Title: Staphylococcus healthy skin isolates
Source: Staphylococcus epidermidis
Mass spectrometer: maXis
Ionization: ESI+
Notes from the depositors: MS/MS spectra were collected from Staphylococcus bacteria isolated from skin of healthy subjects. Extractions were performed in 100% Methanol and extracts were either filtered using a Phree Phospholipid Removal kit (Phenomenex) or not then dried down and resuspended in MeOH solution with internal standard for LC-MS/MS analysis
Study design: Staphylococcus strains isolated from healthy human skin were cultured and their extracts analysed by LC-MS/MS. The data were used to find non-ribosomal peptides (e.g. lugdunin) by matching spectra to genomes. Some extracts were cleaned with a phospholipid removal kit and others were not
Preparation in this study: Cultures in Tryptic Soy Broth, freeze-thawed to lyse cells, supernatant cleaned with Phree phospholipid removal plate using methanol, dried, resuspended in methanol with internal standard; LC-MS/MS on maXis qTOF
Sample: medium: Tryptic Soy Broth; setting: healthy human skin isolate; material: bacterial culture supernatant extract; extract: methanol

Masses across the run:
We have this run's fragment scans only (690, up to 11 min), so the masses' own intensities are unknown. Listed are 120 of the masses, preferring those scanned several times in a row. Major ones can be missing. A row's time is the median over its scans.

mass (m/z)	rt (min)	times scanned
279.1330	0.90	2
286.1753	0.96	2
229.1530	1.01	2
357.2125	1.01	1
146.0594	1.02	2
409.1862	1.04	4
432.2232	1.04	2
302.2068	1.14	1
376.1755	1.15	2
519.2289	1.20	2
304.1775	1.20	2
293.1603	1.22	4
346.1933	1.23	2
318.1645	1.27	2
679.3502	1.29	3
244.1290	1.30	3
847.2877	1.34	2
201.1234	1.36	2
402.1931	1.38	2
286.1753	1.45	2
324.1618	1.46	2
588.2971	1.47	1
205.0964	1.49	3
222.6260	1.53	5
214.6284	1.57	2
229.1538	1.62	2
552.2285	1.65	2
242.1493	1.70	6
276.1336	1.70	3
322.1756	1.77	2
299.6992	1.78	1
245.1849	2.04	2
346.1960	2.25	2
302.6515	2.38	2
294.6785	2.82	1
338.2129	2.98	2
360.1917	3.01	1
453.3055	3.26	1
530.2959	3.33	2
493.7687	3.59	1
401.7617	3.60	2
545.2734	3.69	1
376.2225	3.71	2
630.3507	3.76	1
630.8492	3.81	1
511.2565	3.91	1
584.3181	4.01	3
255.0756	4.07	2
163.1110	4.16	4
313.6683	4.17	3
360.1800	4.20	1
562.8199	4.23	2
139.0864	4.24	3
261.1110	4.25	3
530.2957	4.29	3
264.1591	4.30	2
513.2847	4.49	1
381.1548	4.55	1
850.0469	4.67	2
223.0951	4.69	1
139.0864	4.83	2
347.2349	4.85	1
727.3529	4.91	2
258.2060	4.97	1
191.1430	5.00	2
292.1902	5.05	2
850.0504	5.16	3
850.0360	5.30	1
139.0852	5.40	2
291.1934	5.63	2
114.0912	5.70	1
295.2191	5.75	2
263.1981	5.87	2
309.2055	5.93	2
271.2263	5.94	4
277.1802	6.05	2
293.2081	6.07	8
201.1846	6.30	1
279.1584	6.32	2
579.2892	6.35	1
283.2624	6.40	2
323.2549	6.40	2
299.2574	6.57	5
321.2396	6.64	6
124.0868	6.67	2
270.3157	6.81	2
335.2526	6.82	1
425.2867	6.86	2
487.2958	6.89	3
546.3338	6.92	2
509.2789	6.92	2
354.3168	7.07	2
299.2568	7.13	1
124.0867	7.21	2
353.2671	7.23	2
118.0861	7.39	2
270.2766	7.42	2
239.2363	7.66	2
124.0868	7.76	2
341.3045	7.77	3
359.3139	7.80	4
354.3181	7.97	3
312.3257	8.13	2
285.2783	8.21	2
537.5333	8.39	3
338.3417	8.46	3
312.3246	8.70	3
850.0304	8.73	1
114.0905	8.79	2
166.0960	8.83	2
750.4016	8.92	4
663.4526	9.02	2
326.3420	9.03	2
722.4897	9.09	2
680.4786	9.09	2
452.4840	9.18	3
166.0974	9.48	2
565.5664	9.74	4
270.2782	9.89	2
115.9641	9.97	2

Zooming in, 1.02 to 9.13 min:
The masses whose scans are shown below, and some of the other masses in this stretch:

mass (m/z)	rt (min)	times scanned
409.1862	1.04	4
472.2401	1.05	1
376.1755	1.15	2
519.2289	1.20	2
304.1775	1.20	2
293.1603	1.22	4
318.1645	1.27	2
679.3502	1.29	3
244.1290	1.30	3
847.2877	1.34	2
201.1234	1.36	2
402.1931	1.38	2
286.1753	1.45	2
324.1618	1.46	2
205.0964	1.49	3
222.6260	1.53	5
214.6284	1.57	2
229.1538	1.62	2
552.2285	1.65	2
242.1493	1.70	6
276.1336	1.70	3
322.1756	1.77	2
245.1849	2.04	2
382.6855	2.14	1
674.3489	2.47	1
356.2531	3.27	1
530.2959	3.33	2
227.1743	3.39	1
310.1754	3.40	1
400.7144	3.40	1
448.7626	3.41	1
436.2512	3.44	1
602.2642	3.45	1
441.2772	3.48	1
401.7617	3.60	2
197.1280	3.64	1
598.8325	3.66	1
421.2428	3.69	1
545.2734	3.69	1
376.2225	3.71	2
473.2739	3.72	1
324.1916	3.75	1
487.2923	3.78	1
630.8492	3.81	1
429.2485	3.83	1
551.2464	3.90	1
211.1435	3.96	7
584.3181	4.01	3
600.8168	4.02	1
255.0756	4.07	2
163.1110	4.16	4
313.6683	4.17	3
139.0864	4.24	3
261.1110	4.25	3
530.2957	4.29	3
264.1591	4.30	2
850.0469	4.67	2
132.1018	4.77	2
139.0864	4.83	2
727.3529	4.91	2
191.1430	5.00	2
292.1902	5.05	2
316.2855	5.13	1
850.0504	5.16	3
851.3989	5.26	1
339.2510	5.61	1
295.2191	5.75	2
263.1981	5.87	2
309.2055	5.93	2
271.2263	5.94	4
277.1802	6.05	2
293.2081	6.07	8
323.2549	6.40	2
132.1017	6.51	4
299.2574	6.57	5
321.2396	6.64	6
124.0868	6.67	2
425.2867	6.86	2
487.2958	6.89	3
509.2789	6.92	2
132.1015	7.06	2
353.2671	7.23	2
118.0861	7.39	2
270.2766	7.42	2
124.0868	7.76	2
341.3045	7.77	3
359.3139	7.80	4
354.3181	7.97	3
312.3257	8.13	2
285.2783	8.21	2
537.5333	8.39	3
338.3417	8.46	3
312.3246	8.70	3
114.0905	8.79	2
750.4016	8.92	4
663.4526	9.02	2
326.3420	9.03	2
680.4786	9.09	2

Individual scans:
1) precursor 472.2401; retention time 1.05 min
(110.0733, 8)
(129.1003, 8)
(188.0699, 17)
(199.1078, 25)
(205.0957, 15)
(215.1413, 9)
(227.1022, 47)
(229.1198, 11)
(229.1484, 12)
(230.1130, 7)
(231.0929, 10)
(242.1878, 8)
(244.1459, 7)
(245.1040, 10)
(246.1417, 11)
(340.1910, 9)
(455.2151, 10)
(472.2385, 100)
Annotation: Neutral losses: NH3 to 455.2151. Candidate ion formulas, none certain: C25H34N3O6+ 0.27.

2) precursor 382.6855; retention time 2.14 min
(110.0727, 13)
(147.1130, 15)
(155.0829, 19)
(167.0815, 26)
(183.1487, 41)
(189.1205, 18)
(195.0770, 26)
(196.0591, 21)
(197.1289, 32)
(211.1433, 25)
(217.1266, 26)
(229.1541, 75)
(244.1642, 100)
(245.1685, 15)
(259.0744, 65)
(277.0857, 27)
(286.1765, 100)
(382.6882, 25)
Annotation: No confident match or formula.

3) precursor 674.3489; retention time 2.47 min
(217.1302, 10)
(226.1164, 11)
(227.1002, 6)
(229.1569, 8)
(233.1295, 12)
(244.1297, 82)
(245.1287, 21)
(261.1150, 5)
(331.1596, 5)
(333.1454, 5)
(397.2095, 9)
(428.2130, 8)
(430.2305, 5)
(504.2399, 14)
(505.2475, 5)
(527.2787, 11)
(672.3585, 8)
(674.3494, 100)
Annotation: C32H48N7O9+; most likely C32H47N7O9 as [M+H]+. No structure assigned. This scan alone may not settle the call.
Structure candidates for C32H47N7O9 [M+H]+, most likely first: 0.10 CC(N)C(=O)NC(C(=O)N1CCCC1C(=O)NC(Cc1ccc(O)cc1)C(=O)N1CCCC1C(=O)NC(CCC(N)=O)C(=O)O)C(C)C | 0.04 CCC(C)C(NC(=O)CN)C(=O)N1CCCC1C(=O)NC(Cc1ccc(O)cc1)C(=O)N1CCCC1C(=O)NC(CCC(N)=O)C(=O)O (in silico) | 0.86 none of these
Assigned peaks: 217.1302: C8H17N4O3+ | 245.1287: C14H17N2O2+ | 674.3494: C32H48N7O9+ precursor

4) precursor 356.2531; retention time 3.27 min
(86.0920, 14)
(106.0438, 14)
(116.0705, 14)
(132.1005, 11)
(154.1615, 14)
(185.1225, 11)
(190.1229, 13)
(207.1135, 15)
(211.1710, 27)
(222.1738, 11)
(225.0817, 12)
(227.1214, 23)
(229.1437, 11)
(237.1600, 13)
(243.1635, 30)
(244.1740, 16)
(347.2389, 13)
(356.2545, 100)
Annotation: Ion formula C18H34N3O4+; adduct and structure open. This scan alone may not settle the call.

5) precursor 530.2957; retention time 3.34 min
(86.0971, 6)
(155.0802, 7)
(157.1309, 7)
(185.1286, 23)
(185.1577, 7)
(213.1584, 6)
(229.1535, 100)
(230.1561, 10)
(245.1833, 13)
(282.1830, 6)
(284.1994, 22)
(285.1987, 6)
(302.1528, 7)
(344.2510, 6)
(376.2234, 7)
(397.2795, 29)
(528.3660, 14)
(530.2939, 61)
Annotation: C27H40N5O6+; most likely C27H39N5O6 as [M+H]+. No structure assigned. Class: Polypeptides.
Structure candidates for C27H39N5O6 [M+H]+, most likely first: 0.16 CC(C)CC(NC(=O)C1CCCN1C(=O)C(Cc1ccccc1)NC(=O)C1CCCN1C(=O)CN)C(=O)O | 0.13 CCC(C)C(NC(=O)C1CCCN1C(=O)C(Cc1ccccc1)NC(=O)C1CCCN1C(=O)CN)C(=O)O | 0.71 none of these
Assigned peaks: 86.0971: C5H12N+ | 155.0802: C7H11N2O2+ | 185.1286: C9H17N2O2+ | 213.1584: C11H21N2O2+ | 229.1535: C11H21N2O3+ | 245.1833: C12H25N2O3+ | 285.1987: C18H25N2O+ | 302.1528: C16H20N3O3+ | 344.2510: C17H34N3O4+ | 530.2939: C27H40N5O6+ precursor

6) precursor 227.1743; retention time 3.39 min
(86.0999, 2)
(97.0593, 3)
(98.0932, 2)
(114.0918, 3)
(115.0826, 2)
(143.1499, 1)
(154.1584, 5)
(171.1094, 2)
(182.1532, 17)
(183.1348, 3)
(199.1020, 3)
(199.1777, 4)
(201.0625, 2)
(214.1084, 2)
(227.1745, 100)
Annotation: C12H23N2O2+; most likely C12H22N2O2 as [M+H]+. No structure assigned. Class: Carboxylic acids and derivatives. This scan alone may not settle the call.
Structure candidates for C12H22N2O2 [M+H]+, most likely first: 0.25 Cyclo(L-leucyl-leucyl), CC(C)CC1NC(=O)C(CC(C)C)NC1=O | 0.13 Cyclo-(Leu-Ile), CCC(C)C1N=C(O)C(CC(C)C)N=C1O | 0.07 cyclo(L-isoleucyl-isoleucyl), CCC(C)C1NC(=O)C(C(C)CC)NC1=O | 0.55 none of these
Assigned peaks: 114.0918: C6H12NO+ | 154.1584: C10H20N+ (loss of C2H3NO2) | 182.1532: C11H20NO+ (loss of CH3NO) | 227.1745: C12H23N2O2+ precursor

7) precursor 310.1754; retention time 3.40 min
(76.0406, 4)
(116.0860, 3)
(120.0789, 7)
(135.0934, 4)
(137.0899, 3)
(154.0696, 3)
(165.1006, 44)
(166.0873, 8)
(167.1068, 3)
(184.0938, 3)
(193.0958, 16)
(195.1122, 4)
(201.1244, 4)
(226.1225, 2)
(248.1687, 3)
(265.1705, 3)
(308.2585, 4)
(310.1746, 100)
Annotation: C15H24N3O4+; most likely C15H23N3O4 as [M+H]+. No structure assigned. Class: Carboxylic acids and derivatives. This scan alone may not settle the call.
Assigned peaks: 76.0406: C2H6NO2+ | 120.0789: C8H10N+ | 165.1006: C9H13N2O+ | 166.0873: C9H12NO2+ | 193.0958: C10H13N2O2+ | 195.1122: C10H15N2O2+ | 201.1244: C9H17N2O3+ | 310.1746: C15H24N3O4+ precursor

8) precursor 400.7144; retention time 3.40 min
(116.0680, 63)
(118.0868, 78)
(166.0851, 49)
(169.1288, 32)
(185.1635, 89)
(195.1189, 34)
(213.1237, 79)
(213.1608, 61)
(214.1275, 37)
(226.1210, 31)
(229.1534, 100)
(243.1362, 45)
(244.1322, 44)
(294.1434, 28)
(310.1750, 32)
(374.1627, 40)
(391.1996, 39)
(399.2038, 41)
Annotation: Small ions: 118.0868 C5H12NO2+.

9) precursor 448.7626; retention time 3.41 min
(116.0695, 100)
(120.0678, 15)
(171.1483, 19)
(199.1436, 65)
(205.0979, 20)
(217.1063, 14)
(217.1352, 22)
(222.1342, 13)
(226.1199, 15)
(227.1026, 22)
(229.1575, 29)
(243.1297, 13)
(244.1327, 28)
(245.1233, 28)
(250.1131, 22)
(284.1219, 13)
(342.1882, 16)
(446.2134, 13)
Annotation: Small ions: 116.0695 C5H10NO2+.

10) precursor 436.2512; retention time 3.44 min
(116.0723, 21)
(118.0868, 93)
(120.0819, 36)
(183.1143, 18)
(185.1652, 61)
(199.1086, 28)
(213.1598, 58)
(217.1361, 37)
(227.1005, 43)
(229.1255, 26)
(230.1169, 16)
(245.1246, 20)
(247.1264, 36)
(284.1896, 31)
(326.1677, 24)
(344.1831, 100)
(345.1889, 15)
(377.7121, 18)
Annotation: Small ions: 118.0868 C5H12NO2+, 116.0723 C5H10NO2+.

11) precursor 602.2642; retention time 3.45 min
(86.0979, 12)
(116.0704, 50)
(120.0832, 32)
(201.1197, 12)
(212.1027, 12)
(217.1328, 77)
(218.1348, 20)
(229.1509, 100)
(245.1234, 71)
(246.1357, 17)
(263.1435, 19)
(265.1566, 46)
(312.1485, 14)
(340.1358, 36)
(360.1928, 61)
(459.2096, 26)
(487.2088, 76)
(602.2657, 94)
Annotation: C29H40N5O7S+; most likely C29H39N5O7S as [M+H]+. No structure assigned.
Structure candidates for C29H39N5O7S [M+H]+, most likely first: 0.15 CSCCC(NC(=O)C1CCC(=O)N1)C(=O)N1CCCC1C(=O)NC(Cc1ccccc1)C(=O)N1CCCC1C(=O)O (in silico) | 0.85 none of these
Assigned peaks: 86.0979: C5H12N+ | 116.0704: C5H10NO2+ | 120.0832: C5H14NS+ | 212.1027: C9H14N3O3+ | 217.1328: C13H17N2O+ | 245.1234: C9H17N4O4+ | 602.2657: C29H40N5O7S+ precursor

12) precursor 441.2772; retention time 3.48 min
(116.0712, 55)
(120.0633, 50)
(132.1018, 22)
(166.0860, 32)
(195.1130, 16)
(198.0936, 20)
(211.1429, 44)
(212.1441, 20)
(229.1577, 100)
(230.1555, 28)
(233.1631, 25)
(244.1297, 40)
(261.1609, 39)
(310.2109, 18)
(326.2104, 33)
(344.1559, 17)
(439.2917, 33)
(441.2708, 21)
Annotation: Small ions: 116.0712 C5H10NO2+.

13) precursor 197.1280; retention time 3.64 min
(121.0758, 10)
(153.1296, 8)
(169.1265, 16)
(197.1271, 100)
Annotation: Best ion formula, uncertain: C10H17N2O2+. This scan alone may not settle the call.

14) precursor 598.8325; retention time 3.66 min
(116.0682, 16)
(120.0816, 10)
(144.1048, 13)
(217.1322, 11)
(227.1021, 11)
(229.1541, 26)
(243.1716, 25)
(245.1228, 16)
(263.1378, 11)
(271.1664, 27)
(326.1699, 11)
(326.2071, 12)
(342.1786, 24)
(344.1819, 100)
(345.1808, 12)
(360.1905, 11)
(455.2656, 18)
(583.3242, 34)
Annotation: Not annotated.

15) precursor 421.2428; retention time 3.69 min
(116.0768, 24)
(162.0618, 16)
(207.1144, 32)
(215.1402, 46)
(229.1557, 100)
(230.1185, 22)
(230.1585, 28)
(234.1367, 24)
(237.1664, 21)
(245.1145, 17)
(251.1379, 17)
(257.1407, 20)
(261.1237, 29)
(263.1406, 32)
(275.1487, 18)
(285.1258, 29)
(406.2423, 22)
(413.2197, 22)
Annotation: C21H33N4O5+; most likely C21H32N4O5 as [M+H]+. No structure assigned. Class: Carboxylic acids and derivatives. This scan alone may not settle the call.
Assigned peaks: 230.1185: C14H16NO2+ | 251.1379: C13H19N2O3+ | 261.1237: C14H17N2O3+ | 275.1487: C14H19N4O2+

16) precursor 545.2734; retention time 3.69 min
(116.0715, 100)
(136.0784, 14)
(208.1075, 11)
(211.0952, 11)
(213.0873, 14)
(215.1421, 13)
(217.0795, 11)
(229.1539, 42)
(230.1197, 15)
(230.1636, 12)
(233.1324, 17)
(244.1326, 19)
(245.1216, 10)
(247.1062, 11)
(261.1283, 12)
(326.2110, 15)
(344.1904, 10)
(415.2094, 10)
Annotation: Small ions: 116.0715 C5H10NO2+.

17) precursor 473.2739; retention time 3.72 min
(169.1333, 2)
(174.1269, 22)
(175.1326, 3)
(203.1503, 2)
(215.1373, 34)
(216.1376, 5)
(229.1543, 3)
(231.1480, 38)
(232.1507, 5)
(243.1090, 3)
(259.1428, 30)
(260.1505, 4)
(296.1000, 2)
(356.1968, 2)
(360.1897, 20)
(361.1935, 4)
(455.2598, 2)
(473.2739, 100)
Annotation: Best ion formula, uncertain: C25H37N4O5+.
Assigned peaks: 169.1333: C9H17N2O+ | 174.1269: C12H16N+ | 203.1503: C8H19N4O2+ | 215.1373: C10H19N2O3+ | 216.1376: C14H18NO+ | 229.1543: C11H21N2O3+ | 231.1480: C14H19N2O+ | 243.1090: C9H15N4O4+ | 260.1505: C12H22NO5+ | 356.1968: C20H26N3O3+ | 360.1897: C19H26N3O4+ | 455.2598: C25H35N4O4+ (loss of H2O) | 473.2739: C25H37N4O5+ precursor

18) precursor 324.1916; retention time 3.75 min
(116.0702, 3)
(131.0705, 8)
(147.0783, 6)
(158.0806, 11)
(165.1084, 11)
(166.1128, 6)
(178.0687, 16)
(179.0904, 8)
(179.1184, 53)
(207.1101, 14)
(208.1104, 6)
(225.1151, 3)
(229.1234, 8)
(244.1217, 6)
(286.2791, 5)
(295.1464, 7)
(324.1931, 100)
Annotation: Best ion formula, uncertain: C16H26N3O4+. This scan alone may not settle the call.
Assigned peaks: 116.0702: C5H10NO2+ | 131.0705: C6H11O3+ | 158.0806: C7H12NO3+ | 179.1184: C10H15N2O+ | 207.1101: C11H15N2O2+ | 208.1104: C15H14N+ | 229.1234: C15H17O2+ | 324.1931: C16H26N3O4+ precursor

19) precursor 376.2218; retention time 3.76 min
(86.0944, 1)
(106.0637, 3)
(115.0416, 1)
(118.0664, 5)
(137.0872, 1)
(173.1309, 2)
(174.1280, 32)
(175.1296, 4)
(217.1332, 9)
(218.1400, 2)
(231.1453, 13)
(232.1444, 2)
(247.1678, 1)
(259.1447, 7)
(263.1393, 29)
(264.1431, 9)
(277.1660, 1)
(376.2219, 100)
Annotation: Best ion formula, uncertain: C20H30N3O4+. Class: Carboxylic acids and derivatives.
Assigned peaks: 86.0944: C5H12N+ | 106.0637: C7H8N+ | 118.0664: C8H8N+ | 173.1309: C13H17+ | 174.1280: C12H16N+ | 217.1332: C13H17N2O+ | 218.1400: C10H20NO4+ | 232.1444: C13H18N3O+ | 259.1447: C15H19N2O2+ | 263.1393: C14H19N2O3+ | 376.2219: C20H30N3O4+ precursor

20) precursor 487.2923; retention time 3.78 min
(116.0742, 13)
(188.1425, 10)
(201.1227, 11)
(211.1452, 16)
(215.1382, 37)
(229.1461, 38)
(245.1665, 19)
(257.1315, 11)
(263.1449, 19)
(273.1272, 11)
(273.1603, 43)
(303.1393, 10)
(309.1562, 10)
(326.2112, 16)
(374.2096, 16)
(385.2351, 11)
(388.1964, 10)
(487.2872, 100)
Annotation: C26H39N4O5+; most likely C26H38N4O5 as [M+H]+. No structure assigned. This scan alone may not settle the call.
Assigned peaks: 188.1425: C13H18N+ | 201.1227: C9H17N2O3+ | 211.1452: C11H19N2O2+ | 215.1382: C10H19N2O3+ | 229.1461: C13H17N4+ | 245.1665: C15H21N2O+ | 257.1315: C20H17+ | 263.1449: C19H19O+ | 273.1603: C16H21N2O2+ | 326.2112: C21H28NO2+ | 487.2872: C26H39N4O5+ precursor

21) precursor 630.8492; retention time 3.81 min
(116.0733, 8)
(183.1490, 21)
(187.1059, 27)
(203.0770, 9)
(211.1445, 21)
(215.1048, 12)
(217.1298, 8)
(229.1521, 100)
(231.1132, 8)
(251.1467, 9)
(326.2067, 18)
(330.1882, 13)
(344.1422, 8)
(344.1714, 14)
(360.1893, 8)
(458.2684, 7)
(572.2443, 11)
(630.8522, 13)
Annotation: Unassigned.

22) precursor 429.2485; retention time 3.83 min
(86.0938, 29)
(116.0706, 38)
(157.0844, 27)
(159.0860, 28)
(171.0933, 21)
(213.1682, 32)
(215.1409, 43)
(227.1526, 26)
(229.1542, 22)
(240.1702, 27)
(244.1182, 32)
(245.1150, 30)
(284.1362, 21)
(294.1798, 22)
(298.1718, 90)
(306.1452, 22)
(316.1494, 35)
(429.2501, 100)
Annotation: Small ions: 116.0706 C5H10NO2+.

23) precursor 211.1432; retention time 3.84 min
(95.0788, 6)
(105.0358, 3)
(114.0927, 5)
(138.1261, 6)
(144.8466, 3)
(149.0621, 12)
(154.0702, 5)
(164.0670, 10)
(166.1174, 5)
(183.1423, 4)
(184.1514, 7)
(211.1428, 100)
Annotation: Best ion formula, uncertain: C11H19N2O2+. This scan alone may not settle the call.

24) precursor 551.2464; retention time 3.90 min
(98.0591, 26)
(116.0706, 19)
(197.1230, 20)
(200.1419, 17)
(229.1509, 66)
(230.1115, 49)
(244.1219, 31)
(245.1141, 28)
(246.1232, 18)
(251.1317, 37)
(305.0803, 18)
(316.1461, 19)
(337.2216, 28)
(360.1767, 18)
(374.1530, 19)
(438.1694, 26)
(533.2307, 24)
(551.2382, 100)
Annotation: Small ions: 116.0706 C5H10NO2+.

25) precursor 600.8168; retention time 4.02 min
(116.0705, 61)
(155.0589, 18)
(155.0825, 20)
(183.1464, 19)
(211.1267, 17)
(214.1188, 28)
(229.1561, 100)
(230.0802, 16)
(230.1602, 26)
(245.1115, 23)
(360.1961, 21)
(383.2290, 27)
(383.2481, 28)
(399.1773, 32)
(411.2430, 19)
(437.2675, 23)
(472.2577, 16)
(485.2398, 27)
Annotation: Small ions: 116.0705 C5H10NO2+.

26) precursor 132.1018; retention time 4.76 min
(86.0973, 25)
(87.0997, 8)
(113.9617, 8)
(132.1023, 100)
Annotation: C6H14NO2+; most likely C6H13NO2 as [M+H]+. No structure assigned. Class: Carboxylic acids and derivatives.
Structure candidates for C6H13NO2 [M+H]+, most likely first: 0.31 Leucine, CC(C)CC(N)C(=O)O | 0.07 Isoleucine, CCC(C)C(N)C(=O)O | 0.62 none of these
Assigned peaks: 86.0973: C5H12N+ (loss of CH2O2) | 132.1023: C6H14NO2+ precursor

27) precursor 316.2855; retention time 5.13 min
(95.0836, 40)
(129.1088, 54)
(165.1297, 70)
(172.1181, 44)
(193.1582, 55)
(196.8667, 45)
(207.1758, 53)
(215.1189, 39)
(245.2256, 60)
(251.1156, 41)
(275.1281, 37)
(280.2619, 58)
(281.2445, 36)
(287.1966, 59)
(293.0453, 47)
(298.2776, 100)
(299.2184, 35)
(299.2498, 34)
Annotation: Best ion formula, uncertain: C18H38NO3+. Much of the strong signal is not assigned to this ion.

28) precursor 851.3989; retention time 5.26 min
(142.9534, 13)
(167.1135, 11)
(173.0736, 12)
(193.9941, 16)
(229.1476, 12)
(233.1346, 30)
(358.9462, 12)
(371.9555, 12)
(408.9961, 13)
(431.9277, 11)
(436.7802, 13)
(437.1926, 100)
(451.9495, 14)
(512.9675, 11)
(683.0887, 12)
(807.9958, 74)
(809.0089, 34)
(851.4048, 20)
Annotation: Best ion formula, uncertain: C48H60NaO12+. This scan alone may not settle the call. Much of the strong signal is not assigned to this ion.

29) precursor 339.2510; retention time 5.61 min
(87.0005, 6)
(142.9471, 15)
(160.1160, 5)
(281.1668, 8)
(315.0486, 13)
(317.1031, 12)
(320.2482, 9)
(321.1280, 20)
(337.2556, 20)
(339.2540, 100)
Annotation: Best ion formula, uncertain: C18H36NaO4+. This ion alone may not settle the call.

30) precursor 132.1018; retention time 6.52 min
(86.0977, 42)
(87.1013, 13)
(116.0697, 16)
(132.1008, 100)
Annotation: C6H14NO2+; most likely C6H13NO2 as [M+H]+. No structure assigned. Class: Carboxylic acids and derivatives.
Structure candidates for C6H13NO2 [M+H]+, most likely first: 0.30 Leucine, CC(C)CC(N)C(=O)O | 0.04 Isoleucine, CCC(C)C(N)C(=O)O | 0.03 3-aminopentan-3-yl formate, CCC(N)(CC)OC=O | 0.63 none of these
Assigned peaks: 86.0977: C5H12N+ (loss of CH2O2) | 116.0697: C5H10NO2+ (loss of CH4) | 132.1008: C6H14NO2+ precursor

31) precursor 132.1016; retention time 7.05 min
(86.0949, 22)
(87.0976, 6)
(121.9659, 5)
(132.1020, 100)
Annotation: C6H14NO2+; most likely C6H13NO2 as [M+H]+. No structure assigned. Class: Carboxylic acids and derivatives.
Assigned peaks: 86.0949: C5H12N+ (loss of CH2O2) | 132.1020: C6H14NO2+ precursor

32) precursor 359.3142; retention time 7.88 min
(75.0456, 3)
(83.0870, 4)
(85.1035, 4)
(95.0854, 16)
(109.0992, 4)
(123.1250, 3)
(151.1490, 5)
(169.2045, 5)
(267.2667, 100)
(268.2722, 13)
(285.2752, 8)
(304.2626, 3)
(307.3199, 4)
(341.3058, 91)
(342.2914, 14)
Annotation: Ion formula C21H43O4+; adduct and structure open. Class: Glycerolipids.
Assigned peaks: 83.0870: C6H11+ | 95.0854: C7H11+ | 109.0992: C8H13+ | 151.1490: C11H19+ | 267.2667: C18H35O+ (loss of C3H8O3) | 285.2752: C18H37O2+ (loss of C3H6O2) | 341.3058: C21H41O3+ (loss of H2O)

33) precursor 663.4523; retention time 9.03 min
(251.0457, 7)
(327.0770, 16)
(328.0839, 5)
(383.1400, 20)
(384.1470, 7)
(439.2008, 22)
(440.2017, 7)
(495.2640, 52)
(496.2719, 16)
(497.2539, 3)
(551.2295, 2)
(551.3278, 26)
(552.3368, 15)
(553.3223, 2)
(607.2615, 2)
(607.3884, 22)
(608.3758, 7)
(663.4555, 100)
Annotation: [M+H]+ of C42H63O4P. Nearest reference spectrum Tris(2,4-di-tert-butylphenyl)phosphate, CC(C)(C)c1ccc(OP(=O)(Oc2ccc(C(C)(C)C)cc2C(C)(C)C)Oc2ccc(C(C)(C)C)cc2C(C)(C)C)c(C(C)(C)C)c1; the fit is partial, so an isomer is as likely. Belongs to Organic phosphoric acids and derivatives.
Assigned peaks: 383.1400: C22H24O4P+ | 439.2008: C26H32O4P+ | 495.2640: C30H40O4P+ | 551.3278: C34H48O4P+ | 607.3884: C38H56O4P+ (loss of C4H8) | 663.4555: C42H64O4P+ precursor

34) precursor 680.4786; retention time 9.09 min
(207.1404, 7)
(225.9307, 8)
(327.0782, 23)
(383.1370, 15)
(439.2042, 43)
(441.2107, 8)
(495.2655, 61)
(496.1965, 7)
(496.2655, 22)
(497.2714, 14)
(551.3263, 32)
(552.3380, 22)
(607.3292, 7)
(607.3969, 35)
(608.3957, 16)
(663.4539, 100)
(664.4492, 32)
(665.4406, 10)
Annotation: Comes out with scan 33, and together they fit one molecule, C42H63O4P, as [M+H]+ there and [M+NH4]+ here. That would make the ion C42H67NO4P+.
Assigned peaks: 383.1370: C22H24O4P+ | 439.2042: C26H32O4P+ | 495.2655: C30H40O4P+ | 496.2655: C29H39NO4P+ | 551.3263: C34H48O4P+ | 607.3969: C38H56O4P+ (loss of C4H11N) | 663.4539: C42H64O4P+ (loss of NH3) | 664.4492: C41H63NO4P+ (loss of CH4)

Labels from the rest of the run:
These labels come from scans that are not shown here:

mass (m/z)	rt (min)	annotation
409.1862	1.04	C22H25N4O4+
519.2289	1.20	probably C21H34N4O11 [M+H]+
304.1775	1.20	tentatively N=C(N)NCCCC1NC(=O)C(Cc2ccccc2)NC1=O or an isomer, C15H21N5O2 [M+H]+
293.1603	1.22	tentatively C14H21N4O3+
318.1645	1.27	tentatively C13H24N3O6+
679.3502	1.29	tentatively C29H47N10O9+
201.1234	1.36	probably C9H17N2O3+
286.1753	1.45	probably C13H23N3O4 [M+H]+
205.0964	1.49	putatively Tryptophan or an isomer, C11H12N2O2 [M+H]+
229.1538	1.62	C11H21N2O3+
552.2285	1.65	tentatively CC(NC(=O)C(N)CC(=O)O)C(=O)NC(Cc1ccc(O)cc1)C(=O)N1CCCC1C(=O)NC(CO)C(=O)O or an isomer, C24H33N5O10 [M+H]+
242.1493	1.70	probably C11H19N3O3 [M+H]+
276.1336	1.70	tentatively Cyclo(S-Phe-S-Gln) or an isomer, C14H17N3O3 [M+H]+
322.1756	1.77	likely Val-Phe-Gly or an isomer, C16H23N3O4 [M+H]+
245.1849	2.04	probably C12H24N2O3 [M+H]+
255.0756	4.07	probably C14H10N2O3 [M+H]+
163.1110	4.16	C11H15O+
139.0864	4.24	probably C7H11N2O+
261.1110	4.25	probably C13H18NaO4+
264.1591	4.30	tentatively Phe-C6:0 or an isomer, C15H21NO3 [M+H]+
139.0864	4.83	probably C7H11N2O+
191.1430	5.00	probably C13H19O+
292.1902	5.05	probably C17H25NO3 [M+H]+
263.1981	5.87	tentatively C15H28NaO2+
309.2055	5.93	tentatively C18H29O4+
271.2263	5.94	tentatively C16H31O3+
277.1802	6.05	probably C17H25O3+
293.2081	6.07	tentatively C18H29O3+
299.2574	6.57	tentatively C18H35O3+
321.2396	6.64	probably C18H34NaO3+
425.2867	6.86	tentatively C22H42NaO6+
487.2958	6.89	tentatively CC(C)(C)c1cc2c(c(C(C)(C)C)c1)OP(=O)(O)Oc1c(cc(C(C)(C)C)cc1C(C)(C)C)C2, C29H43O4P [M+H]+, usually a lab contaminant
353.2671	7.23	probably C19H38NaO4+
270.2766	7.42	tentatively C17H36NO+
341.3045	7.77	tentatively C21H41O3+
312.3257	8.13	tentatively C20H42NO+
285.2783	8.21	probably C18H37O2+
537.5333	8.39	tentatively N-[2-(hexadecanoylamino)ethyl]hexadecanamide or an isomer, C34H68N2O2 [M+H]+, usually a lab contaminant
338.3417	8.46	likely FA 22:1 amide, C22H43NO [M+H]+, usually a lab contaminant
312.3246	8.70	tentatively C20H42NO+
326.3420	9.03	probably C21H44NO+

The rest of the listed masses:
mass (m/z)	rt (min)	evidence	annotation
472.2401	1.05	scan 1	unassigned
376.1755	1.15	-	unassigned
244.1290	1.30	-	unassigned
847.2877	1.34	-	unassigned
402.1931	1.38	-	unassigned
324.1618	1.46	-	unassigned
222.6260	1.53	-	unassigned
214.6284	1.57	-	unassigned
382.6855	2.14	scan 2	unassigned
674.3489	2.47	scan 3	probably C32H47N7O9 [M+H]+
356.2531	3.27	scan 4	probably C18H34N3O4+
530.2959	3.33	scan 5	probably C27H39N5O6 [M+H]+
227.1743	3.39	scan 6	probably C12H22N2O2 [M+H]+
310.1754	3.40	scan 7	probably C15H23N3O4 [M+H]+
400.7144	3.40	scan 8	unassigned
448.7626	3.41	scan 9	unassigned
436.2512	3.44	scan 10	unassigned
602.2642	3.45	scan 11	probably C29H39N5O7S [M+H]+
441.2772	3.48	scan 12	unassigned
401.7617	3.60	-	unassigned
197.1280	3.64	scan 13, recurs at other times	tentatively C10H17N2O2+ (perhaps background, or a peak's tail)
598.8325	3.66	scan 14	unassigned
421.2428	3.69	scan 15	probably C21H32N4O5 [M+H]+
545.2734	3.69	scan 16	unassigned
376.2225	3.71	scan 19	tentatively C20H30N3O4+
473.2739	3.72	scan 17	tentatively C25H37N4O5+
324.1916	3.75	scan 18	tentatively C16H26N3O4+
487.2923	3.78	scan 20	probably C26H38N4O5 [M+H]+
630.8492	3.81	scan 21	unassigned
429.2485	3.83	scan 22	unassigned
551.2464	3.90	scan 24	unassigned
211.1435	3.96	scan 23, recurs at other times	tentatively C11H19N2O2+ (perhaps background, or a peak's tail)
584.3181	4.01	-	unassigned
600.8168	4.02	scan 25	unassigned
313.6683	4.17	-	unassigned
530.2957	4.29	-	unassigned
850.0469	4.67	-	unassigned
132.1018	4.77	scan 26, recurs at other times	probably C6H13NO2 [M+H]+ (perhaps background, or a peak's tail)
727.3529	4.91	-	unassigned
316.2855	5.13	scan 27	tentatively C18H38NO3+ (the spectrum may be mixed)
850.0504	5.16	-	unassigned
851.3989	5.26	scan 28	tentatively C48H60NaO12+ (the spectrum may be mixed)
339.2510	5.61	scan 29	tentatively C18H36NaO4+
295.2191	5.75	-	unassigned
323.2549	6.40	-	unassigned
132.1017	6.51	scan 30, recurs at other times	probably C6H13NO2 [M+H]+ (perhaps background, or a peak's tail)
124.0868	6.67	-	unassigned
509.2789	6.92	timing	probably [M+Na]+ of the molecule that gives 487.2958 (C29H43O4P), usually a lab contaminant
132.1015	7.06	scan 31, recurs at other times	probably C6H13NO2 [M+H]+ (perhaps background, or a peak's tail)
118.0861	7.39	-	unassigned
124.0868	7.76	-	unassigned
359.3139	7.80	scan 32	C21H43O4+
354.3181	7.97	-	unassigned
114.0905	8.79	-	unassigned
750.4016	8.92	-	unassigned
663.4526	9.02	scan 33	tentatively Tris(2,4-di-tert-butylphenyl)phosphate or an isomer, C42H63O4P [M+H]+, usually a lab contaminant
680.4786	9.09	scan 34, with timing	probably [M+NH4]+ of the molecule that gives 663.4526 (tentatively Tris(2,4-di-tert-butylphenyl)phosphate or an isomer), usually a lab contaminant

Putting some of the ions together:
- At 6.89 min, 2 masses probably come from one molecule, tentatively CC(C)(C)c1cc2c(c(C(C)(C)C)c1)OP(=O)(O)Oc1c(cc(C(C)(C)C)cc1C(C)(C)C)C2 (C29H43O4P), usually a lab contaminant: 487.2958 [M+H]+ and 509.2789 [M+Na]+.
- At 9.02 min, 2 masses probably come from one molecule, tentatively Tris(2,4-di-tert-butylphenyl)phosphate or an isomer (C42H63O4P), usually a lab contaminant: 663.4526 [M+H]+ and 680.4786 [M+NH4]+.